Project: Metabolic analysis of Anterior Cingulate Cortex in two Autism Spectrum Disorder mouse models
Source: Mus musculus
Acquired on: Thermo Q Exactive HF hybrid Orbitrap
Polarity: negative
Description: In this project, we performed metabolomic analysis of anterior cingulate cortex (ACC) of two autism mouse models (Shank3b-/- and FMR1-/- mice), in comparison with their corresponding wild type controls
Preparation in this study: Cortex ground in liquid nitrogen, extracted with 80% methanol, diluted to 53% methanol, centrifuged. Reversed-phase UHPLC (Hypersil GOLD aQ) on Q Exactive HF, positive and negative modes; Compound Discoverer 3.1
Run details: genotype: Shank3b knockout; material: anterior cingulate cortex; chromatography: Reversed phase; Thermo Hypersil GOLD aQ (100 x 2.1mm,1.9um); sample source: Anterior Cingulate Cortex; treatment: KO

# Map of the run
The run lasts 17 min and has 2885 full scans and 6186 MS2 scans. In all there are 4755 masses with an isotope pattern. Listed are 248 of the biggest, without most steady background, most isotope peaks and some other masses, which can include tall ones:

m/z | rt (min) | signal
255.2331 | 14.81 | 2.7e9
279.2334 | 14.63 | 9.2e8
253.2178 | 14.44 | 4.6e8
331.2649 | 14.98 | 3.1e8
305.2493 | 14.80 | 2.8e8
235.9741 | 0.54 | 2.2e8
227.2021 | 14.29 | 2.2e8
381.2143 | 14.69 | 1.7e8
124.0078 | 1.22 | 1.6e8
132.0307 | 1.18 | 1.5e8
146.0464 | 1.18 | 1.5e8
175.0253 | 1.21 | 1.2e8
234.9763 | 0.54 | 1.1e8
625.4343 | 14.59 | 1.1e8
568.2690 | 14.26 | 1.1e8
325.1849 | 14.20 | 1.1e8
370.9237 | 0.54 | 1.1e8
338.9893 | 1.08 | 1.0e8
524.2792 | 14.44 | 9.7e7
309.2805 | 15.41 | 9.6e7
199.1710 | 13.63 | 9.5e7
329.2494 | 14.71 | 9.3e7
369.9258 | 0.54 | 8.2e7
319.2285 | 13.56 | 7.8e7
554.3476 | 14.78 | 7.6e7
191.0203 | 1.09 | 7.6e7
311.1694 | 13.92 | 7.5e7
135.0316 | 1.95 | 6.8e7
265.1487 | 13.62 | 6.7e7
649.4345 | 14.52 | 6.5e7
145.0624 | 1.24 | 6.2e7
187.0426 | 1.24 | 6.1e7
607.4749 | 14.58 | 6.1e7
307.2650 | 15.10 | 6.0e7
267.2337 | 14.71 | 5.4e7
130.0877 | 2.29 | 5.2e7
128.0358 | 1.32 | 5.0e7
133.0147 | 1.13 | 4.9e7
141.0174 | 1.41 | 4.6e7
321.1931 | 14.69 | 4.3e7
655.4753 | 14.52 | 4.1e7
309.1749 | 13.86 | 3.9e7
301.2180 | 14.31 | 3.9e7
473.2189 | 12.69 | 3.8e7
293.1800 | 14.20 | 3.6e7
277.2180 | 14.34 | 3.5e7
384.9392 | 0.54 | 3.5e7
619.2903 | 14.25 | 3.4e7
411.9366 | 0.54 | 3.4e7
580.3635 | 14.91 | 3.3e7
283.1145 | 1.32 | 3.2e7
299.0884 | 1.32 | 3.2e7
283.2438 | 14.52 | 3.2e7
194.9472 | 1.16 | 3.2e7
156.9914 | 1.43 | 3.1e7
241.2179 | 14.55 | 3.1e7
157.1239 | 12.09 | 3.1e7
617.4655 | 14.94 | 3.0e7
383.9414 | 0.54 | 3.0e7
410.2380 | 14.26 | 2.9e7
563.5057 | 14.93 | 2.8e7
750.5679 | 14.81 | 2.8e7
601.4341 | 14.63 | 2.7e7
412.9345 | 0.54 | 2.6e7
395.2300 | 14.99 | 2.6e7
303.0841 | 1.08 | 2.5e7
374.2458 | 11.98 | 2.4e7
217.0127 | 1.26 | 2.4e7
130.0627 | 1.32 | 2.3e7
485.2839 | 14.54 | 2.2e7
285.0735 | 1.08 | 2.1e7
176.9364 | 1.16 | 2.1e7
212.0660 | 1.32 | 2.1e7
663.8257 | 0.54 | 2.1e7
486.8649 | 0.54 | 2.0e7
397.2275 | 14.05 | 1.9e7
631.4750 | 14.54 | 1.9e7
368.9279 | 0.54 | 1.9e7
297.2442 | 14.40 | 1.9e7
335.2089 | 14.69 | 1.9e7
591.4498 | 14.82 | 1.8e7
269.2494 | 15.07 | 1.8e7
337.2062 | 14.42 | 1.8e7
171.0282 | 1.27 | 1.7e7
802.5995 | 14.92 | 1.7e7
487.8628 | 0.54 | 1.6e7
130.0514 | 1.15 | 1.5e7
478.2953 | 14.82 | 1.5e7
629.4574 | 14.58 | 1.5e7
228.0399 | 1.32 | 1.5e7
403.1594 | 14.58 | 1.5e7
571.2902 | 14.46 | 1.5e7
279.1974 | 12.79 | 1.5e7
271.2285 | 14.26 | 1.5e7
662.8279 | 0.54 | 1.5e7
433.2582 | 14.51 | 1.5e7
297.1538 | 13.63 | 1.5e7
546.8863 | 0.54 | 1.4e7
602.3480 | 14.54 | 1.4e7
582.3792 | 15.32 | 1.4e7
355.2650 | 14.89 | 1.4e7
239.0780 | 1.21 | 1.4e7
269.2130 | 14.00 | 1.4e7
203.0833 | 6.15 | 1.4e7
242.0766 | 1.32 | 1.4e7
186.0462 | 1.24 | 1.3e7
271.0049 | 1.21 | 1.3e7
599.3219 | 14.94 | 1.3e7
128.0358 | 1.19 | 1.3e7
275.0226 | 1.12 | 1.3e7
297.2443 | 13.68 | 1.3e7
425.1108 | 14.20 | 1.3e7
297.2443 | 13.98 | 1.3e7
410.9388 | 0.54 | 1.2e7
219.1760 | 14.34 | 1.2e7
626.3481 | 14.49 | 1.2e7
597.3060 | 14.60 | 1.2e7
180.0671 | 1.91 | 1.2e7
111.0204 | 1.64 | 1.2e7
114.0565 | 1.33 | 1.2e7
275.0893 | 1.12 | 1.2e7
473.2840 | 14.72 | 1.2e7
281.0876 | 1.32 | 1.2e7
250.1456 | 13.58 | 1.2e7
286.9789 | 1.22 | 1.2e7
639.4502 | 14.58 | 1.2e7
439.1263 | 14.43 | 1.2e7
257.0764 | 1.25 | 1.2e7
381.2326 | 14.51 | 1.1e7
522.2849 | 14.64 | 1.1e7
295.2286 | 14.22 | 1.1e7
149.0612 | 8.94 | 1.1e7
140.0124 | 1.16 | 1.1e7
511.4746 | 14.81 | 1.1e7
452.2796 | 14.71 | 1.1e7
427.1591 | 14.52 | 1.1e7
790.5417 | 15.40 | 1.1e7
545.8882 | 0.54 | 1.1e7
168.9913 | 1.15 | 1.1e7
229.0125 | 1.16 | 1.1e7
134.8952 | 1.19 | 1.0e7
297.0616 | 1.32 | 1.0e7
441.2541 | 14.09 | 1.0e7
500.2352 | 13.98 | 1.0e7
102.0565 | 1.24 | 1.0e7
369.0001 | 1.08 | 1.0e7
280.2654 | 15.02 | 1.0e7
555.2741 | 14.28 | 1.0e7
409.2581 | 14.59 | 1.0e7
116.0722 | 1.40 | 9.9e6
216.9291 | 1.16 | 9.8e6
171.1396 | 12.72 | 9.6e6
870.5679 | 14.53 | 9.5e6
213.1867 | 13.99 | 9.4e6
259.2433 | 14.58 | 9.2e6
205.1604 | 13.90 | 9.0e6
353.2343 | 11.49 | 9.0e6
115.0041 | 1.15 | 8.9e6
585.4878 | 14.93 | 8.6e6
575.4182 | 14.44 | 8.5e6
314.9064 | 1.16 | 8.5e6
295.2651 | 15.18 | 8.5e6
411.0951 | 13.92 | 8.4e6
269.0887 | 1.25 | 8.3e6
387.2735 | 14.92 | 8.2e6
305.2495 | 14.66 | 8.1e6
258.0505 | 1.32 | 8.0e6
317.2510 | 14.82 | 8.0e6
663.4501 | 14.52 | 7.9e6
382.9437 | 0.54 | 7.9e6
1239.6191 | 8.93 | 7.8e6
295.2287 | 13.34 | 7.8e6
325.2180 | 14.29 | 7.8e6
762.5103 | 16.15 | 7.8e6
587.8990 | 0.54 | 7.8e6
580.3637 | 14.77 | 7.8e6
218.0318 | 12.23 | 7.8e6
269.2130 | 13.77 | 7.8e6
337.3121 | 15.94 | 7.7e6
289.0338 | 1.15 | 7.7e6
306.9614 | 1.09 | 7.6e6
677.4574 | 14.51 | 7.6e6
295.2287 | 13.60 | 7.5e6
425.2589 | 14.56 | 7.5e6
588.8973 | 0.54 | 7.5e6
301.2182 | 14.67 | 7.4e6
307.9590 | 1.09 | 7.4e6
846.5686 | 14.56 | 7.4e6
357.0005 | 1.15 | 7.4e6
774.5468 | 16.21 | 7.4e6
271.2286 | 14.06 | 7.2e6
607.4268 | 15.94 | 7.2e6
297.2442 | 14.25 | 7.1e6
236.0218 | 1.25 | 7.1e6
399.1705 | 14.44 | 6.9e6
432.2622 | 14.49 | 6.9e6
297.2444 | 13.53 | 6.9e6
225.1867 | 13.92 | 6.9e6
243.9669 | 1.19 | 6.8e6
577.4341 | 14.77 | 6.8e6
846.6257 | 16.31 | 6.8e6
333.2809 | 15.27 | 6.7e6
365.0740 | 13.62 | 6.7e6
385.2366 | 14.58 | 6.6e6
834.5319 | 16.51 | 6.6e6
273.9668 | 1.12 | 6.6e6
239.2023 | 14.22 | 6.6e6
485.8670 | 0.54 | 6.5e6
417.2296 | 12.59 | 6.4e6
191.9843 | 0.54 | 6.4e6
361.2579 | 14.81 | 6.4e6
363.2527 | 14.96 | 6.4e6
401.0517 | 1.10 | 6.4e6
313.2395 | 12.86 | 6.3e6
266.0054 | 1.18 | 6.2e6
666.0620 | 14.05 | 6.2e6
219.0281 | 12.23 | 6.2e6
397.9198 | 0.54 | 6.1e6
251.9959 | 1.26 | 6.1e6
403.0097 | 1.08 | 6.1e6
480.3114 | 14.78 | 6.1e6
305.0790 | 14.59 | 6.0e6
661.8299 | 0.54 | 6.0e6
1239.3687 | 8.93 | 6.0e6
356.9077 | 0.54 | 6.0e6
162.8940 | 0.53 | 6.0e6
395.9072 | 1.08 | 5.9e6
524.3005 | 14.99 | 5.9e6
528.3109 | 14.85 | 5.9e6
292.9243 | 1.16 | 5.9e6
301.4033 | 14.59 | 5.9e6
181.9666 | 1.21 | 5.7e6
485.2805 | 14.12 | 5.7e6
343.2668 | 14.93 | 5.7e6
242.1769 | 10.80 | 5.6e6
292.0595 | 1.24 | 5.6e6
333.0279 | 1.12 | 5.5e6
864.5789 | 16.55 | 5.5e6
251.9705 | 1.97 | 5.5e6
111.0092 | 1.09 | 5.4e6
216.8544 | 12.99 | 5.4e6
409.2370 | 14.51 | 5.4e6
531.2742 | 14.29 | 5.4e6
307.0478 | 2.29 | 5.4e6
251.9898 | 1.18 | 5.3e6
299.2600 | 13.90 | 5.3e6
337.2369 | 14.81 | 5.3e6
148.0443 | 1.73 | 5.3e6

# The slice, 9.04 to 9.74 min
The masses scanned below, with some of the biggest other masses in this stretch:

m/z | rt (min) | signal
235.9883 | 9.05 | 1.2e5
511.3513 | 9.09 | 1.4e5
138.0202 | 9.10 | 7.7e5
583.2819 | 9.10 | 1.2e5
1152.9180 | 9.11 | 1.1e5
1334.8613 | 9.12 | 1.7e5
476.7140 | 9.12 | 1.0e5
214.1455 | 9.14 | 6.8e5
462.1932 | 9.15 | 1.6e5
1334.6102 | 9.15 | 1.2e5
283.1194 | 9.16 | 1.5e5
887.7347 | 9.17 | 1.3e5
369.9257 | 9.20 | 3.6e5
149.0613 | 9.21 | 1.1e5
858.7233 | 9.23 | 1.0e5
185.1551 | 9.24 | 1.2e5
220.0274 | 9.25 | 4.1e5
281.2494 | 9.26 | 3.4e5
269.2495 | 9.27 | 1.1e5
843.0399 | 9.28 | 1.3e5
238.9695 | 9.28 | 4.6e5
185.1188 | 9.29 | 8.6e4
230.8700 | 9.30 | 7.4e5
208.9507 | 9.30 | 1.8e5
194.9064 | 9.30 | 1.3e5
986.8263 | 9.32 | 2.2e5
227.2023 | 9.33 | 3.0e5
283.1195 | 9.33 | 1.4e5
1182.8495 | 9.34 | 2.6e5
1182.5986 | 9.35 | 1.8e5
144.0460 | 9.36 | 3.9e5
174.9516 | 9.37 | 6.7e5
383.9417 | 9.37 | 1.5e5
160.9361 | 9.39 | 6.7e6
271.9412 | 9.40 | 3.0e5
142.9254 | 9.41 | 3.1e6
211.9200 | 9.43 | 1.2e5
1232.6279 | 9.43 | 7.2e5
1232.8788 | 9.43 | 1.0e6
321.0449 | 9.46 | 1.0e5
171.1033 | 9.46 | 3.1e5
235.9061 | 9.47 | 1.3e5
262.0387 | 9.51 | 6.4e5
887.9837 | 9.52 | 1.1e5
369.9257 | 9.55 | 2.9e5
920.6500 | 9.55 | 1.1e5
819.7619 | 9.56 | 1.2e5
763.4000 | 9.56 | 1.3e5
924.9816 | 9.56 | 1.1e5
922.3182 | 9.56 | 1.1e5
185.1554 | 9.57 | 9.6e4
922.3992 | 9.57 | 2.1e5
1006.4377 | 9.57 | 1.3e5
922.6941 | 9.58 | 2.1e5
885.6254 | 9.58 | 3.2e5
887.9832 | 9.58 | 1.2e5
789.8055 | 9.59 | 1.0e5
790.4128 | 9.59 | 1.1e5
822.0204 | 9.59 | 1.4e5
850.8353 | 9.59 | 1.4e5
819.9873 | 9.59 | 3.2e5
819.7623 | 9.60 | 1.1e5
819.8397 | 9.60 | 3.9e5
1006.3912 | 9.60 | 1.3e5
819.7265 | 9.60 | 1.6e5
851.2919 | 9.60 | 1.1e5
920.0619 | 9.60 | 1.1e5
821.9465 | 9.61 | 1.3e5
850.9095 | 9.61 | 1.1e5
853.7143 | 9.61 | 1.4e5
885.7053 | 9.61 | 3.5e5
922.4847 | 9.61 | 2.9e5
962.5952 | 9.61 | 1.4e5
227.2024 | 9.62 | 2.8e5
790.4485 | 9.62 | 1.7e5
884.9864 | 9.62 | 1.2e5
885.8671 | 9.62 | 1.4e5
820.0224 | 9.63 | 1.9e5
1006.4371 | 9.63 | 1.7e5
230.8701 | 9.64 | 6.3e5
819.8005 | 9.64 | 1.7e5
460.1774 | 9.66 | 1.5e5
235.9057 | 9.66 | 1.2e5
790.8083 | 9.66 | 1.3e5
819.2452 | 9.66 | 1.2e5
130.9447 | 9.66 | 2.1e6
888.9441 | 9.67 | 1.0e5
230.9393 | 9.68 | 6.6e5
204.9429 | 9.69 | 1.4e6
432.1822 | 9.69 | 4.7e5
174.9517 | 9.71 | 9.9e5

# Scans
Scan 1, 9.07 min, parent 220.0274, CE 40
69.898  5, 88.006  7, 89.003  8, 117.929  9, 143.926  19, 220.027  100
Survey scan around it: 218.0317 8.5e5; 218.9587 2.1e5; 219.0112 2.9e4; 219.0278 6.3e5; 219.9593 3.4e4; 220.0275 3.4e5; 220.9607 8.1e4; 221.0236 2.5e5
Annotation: Likely inorganic or metal-containing ion. This scan alone may not settle the call.

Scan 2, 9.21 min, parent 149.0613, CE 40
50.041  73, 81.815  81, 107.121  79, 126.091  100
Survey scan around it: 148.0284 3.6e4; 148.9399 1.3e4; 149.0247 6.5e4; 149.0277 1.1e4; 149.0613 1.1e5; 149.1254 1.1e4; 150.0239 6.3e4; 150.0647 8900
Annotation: Composition C9H9O2-; not identified further. Some main peaks are unassigned, so the spectrum may be mixed.

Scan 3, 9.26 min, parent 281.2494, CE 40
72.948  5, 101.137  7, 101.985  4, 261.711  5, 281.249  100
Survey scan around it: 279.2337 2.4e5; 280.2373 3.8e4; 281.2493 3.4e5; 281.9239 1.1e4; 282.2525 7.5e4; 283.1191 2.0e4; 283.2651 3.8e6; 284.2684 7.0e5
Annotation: Composition C18H33O2-; not identified further.

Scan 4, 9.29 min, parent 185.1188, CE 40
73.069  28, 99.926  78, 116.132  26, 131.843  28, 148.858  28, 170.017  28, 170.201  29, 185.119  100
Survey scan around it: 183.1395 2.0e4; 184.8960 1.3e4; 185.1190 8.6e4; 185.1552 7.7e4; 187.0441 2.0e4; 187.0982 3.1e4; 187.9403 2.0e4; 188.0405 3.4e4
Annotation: Ion C10H17O3-, likely [M-H]- of C10H18O3; structure open. The spectrum may be mixed.

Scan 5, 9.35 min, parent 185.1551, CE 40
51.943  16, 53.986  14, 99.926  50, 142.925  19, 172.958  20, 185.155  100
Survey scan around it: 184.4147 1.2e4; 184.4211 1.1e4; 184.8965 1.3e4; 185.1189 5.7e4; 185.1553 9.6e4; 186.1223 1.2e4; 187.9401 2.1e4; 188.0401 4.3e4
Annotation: Composition C11H21O2-; not identified further.

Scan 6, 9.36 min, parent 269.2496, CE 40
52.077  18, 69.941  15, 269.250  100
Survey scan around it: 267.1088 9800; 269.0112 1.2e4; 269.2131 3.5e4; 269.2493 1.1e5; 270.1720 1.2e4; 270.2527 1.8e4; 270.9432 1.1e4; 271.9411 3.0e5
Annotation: Ion formula probably C17H33O2-. This scan alone may not settle the call.

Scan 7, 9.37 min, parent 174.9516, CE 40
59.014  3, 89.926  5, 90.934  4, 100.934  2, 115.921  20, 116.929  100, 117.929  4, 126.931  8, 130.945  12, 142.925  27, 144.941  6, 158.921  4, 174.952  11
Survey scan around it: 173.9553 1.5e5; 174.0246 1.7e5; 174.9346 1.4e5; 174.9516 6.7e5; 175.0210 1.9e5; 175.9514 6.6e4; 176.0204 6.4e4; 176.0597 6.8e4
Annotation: Likely inorganic or metal-containing ion.

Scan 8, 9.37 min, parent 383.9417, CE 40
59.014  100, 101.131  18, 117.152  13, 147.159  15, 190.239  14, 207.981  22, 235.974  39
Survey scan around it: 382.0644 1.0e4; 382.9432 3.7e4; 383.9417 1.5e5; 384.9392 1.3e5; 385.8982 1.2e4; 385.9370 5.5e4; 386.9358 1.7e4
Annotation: Likely inorganic or metal-containing ion. This scan alone may not settle the call.

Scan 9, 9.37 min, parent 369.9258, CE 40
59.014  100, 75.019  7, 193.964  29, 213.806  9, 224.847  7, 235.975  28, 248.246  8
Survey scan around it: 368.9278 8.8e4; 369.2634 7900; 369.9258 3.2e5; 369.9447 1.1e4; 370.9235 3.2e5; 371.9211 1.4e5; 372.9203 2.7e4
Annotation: Likely inorganic or metal-containing ion.

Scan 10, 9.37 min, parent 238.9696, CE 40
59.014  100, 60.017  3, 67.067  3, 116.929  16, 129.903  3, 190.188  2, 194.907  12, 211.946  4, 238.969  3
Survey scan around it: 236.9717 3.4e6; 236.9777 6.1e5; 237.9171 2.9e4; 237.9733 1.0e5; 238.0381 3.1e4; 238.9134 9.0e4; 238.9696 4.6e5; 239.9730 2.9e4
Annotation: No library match. Tentative formulas, best first: C6H7O6S2-, score 0.62. The first would be C6H8O6S2 as [M-H]-.

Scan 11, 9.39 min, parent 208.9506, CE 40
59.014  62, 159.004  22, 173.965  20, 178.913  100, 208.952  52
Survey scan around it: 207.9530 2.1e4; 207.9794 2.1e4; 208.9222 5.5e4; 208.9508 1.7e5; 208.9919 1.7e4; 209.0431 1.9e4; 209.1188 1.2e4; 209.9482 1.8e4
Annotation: Likely inorganic or metal-containing ion. This scan alone may not settle the call.

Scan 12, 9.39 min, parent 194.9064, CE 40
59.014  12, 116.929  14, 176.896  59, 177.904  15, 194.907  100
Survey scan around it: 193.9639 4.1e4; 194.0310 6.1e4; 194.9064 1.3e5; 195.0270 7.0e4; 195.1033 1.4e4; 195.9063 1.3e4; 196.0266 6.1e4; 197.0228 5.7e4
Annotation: Likely inorganic or metal-containing ion.

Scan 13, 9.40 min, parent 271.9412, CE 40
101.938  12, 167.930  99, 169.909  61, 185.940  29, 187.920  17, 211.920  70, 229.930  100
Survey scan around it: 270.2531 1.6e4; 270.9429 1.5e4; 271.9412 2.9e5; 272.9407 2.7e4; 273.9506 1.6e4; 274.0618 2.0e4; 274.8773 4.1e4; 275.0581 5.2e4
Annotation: Likely inorganic or metal-containing ion.

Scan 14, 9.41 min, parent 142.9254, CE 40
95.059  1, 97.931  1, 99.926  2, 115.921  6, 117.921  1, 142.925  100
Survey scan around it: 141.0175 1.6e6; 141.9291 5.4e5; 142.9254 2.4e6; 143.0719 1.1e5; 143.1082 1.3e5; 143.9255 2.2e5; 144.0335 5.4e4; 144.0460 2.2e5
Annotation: Ion formula probably C3BrN2-. This scan alone may not settle the call.

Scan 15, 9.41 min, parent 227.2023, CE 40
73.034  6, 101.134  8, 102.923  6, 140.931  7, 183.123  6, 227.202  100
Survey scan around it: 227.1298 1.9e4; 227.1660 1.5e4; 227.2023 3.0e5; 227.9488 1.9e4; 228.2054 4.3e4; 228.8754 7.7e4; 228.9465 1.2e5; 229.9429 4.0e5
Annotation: Composition C14H27O2-; not identified further.

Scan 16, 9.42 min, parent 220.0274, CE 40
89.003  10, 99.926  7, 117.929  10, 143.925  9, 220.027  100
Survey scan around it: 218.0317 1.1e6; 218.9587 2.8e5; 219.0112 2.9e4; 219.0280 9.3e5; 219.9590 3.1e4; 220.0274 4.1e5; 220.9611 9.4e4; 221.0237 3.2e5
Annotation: Likely inorganic or metal-containing ion.

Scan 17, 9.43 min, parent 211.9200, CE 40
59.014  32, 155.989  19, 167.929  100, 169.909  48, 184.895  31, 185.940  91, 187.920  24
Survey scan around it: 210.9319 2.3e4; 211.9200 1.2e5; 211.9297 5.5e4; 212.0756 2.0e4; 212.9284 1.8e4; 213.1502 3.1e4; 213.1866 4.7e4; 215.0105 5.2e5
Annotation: Likely inorganic or metal-containing ion.

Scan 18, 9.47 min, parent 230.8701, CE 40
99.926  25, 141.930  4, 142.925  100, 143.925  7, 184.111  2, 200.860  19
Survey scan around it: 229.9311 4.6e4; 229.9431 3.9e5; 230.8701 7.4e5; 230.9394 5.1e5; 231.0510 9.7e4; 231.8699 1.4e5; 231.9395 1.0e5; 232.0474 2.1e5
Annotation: Likely inorganic or metal-containing ion.

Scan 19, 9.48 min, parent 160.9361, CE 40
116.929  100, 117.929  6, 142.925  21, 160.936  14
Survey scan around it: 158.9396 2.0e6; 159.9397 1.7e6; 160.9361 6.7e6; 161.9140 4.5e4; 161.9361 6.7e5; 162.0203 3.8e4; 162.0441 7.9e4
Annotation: Likely inorganic or metal-containing ion.

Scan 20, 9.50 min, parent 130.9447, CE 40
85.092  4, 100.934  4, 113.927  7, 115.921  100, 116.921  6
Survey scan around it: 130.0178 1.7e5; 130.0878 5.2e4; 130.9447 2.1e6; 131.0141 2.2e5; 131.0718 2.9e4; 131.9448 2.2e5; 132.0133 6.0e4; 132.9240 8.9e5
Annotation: Likely inorganic or metal-containing ion.

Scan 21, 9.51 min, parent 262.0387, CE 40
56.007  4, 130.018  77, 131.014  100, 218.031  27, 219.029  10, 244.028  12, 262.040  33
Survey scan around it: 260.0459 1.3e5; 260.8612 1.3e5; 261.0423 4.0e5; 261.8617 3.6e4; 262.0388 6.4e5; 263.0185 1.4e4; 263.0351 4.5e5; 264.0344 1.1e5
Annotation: Likely metal adduct ion.

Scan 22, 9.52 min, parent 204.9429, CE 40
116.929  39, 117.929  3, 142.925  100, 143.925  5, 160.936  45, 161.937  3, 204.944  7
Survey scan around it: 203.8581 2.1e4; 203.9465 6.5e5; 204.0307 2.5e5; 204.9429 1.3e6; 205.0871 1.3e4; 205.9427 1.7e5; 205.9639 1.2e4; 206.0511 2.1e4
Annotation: Likely inorganic or metal-containing ion.

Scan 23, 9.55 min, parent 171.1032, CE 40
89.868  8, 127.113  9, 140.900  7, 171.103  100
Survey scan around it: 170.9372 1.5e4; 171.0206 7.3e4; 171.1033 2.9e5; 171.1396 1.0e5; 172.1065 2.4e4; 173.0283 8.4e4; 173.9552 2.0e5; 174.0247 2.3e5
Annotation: Composition C9H15O3-; not identified further.

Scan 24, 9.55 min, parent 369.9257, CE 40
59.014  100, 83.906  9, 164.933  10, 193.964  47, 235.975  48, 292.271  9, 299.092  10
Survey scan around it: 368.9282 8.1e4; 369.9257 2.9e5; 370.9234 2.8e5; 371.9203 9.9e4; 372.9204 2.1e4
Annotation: Likely inorganic or metal-containing ion.

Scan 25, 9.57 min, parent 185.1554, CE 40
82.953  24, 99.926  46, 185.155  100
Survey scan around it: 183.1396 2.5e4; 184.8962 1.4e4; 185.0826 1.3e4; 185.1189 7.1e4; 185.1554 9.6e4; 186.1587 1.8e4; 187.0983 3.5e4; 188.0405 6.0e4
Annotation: Composition C11H21O2-; not identified further. This scan alone may not settle the call. The spectrum may be mixed.

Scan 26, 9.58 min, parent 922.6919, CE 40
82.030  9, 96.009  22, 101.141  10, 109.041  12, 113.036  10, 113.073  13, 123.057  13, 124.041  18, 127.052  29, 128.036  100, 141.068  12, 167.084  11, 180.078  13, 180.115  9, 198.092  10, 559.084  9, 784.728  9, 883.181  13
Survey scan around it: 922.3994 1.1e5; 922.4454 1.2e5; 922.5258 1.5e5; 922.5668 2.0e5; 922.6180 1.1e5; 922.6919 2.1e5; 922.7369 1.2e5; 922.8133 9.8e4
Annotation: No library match. No confident formula. The spectrum may be mixed.

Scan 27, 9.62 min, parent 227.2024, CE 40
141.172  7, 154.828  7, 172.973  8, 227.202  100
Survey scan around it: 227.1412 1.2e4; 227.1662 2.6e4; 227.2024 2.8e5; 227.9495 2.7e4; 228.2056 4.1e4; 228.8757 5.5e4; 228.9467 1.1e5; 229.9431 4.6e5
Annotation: Composition C14H27O2-; not identified further.

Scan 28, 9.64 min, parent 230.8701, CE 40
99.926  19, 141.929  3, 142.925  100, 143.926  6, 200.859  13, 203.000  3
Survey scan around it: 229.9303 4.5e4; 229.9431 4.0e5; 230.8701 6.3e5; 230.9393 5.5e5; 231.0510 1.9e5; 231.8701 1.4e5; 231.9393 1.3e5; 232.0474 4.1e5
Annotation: Likely inorganic or metal-containing ion. The spectrum may be mixed.

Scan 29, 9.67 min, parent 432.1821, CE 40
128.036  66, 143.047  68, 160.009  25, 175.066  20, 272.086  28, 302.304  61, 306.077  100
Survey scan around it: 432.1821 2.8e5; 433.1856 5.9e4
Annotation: Ion C18H30N3O7S-, likely [M-H]- of C18H31N3O7S; structure open. Likely class: Carboxylic acids and derivatives.
Assigned peaks: 128.036: C5H6NO3- | 143.047: C5H7N2O3- | 160.009: C5H6NO3S- | 306.077: C10H16N3O6S-
Structure candidates for C18H31N3O7S [M-H]-, most likely first: CCCCCC(CC=O)SCC(NC(=O)CCC(N)C(=O)O)C(=O)NCC(=O)O 0.27 | something else 0.73

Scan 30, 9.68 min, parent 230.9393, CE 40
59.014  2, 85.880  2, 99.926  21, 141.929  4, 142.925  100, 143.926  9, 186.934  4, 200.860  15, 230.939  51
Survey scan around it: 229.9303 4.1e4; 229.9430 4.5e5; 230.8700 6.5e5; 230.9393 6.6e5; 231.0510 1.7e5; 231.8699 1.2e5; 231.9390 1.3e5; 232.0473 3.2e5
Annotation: Likely inorganic or metal-containing ion. The spectrum may be mixed.

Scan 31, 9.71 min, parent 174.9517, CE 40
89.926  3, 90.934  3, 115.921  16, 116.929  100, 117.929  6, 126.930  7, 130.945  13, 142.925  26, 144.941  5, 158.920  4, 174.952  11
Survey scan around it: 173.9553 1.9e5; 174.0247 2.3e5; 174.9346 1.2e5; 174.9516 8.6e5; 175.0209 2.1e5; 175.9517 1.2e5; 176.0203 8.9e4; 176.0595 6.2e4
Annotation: Likely inorganic or metal-containing ion.

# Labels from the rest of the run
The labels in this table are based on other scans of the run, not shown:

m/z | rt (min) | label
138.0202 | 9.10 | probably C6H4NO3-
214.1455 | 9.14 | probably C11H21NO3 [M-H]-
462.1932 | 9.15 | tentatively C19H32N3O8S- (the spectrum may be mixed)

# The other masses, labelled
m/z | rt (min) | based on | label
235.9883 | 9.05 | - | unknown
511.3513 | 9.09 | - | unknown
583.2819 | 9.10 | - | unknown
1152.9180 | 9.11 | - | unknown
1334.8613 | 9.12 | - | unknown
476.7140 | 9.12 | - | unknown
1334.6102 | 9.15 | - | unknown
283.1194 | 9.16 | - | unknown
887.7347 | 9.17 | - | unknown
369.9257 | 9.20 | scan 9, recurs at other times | probably an inorganic or metal-containing ion (perhaps background, or a peak's tail)
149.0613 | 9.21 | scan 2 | probably C9H9O2- (the spectrum may be mixed)
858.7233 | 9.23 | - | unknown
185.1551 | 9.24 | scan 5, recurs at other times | probably C11H21O2- (perhaps background, or a peak's tail)
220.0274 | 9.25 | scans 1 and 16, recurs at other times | probably an inorganic or metal-containing ion (perhaps background, or a peak's tail)
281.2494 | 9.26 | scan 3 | probably C18H33O2-
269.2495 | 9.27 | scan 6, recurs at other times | tentatively C17H33O2- (perhaps background, or a peak's tail)
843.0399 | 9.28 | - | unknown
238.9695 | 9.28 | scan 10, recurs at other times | unknown (perhaps background, or a peak's tail)
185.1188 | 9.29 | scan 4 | probably C10H18O3 [M-H]- (the spectrum may be mixed)
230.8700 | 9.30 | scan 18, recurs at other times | probably an inorganic or metal-containing ion (perhaps background, or a peak's tail)
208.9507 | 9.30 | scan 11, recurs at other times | probably an inorganic or metal-containing ion (perhaps background, or a peak's tail)
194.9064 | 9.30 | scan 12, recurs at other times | probably an inorganic or metal-containing ion (perhaps background, or a peak's tail)
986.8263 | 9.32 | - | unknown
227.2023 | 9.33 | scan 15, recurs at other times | probably C14H27O2- (perhaps background, or a peak's tail)
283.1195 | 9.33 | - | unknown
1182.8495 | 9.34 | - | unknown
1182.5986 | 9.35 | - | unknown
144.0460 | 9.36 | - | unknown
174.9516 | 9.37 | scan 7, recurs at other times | probably an inorganic or metal-containing ion (perhaps background, or a peak's tail)
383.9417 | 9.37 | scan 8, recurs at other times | probably an inorganic or metal-containing ion (perhaps background, or a peak's tail)
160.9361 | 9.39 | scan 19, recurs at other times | probably an inorganic or metal-containing ion (perhaps background, or a peak's tail)
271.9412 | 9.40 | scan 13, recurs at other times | probably an inorganic or metal-containing ion (perhaps background, or a peak's tail)
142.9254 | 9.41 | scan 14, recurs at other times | tentatively C3BrN2- (perhaps background, or a peak's tail)
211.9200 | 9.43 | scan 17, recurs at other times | probably an inorganic or metal-containing ion (perhaps background, or a peak's tail)
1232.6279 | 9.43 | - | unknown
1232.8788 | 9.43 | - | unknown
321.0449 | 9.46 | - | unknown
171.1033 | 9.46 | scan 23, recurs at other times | probably C9H15O3- (perhaps background, or a peak's tail)
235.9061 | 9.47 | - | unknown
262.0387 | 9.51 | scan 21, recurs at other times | probably a metal adduct ion (perhaps background, or a peak's tail)
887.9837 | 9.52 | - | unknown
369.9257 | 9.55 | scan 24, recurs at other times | probably an inorganic or metal-containing ion (perhaps background, or a peak's tail)
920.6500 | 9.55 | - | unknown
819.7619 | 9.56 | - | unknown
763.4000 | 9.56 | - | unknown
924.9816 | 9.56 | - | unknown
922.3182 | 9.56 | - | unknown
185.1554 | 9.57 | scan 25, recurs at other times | probably C11H21O2- (the spectrum may be mixed) (perhaps background, or a peak's tail)
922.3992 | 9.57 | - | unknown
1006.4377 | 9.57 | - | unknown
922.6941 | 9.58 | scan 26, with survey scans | probably an isotope peak of 922.0256
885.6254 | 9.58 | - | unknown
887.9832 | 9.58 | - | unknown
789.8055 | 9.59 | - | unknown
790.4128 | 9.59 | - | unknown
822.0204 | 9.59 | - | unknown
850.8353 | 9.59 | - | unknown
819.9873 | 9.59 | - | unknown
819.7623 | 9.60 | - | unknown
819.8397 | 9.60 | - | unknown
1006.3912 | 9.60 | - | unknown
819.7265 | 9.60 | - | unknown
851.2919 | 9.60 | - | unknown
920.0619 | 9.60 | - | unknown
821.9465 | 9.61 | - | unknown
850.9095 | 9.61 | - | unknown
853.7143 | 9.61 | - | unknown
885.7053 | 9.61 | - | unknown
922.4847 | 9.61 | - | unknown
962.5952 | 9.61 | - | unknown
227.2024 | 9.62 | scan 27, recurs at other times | probably C14H27O2- (perhaps background, or a peak's tail)
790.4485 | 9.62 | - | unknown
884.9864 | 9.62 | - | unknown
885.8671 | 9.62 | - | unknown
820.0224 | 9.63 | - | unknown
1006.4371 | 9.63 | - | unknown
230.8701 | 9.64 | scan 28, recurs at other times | probably an inorganic or metal-containing ion (perhaps background, or a peak's tail)
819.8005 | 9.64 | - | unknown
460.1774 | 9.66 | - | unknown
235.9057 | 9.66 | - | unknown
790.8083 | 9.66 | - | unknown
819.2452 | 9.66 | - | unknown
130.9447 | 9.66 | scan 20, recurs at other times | probably an inorganic or metal-containing ion (perhaps background, or a peak's tail)
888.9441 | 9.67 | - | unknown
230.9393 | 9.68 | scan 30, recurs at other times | probably an inorganic or metal-containing ion (perhaps background, or a peak's tail)
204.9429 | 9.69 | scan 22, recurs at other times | probably an inorganic or metal-containing ion (perhaps background, or a peak's tail)
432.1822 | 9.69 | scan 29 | probably C18H31N3O7S [M-H]-
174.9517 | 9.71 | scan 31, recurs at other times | probably an inorganic or metal-containing ion (perhaps background, or a peak's tail)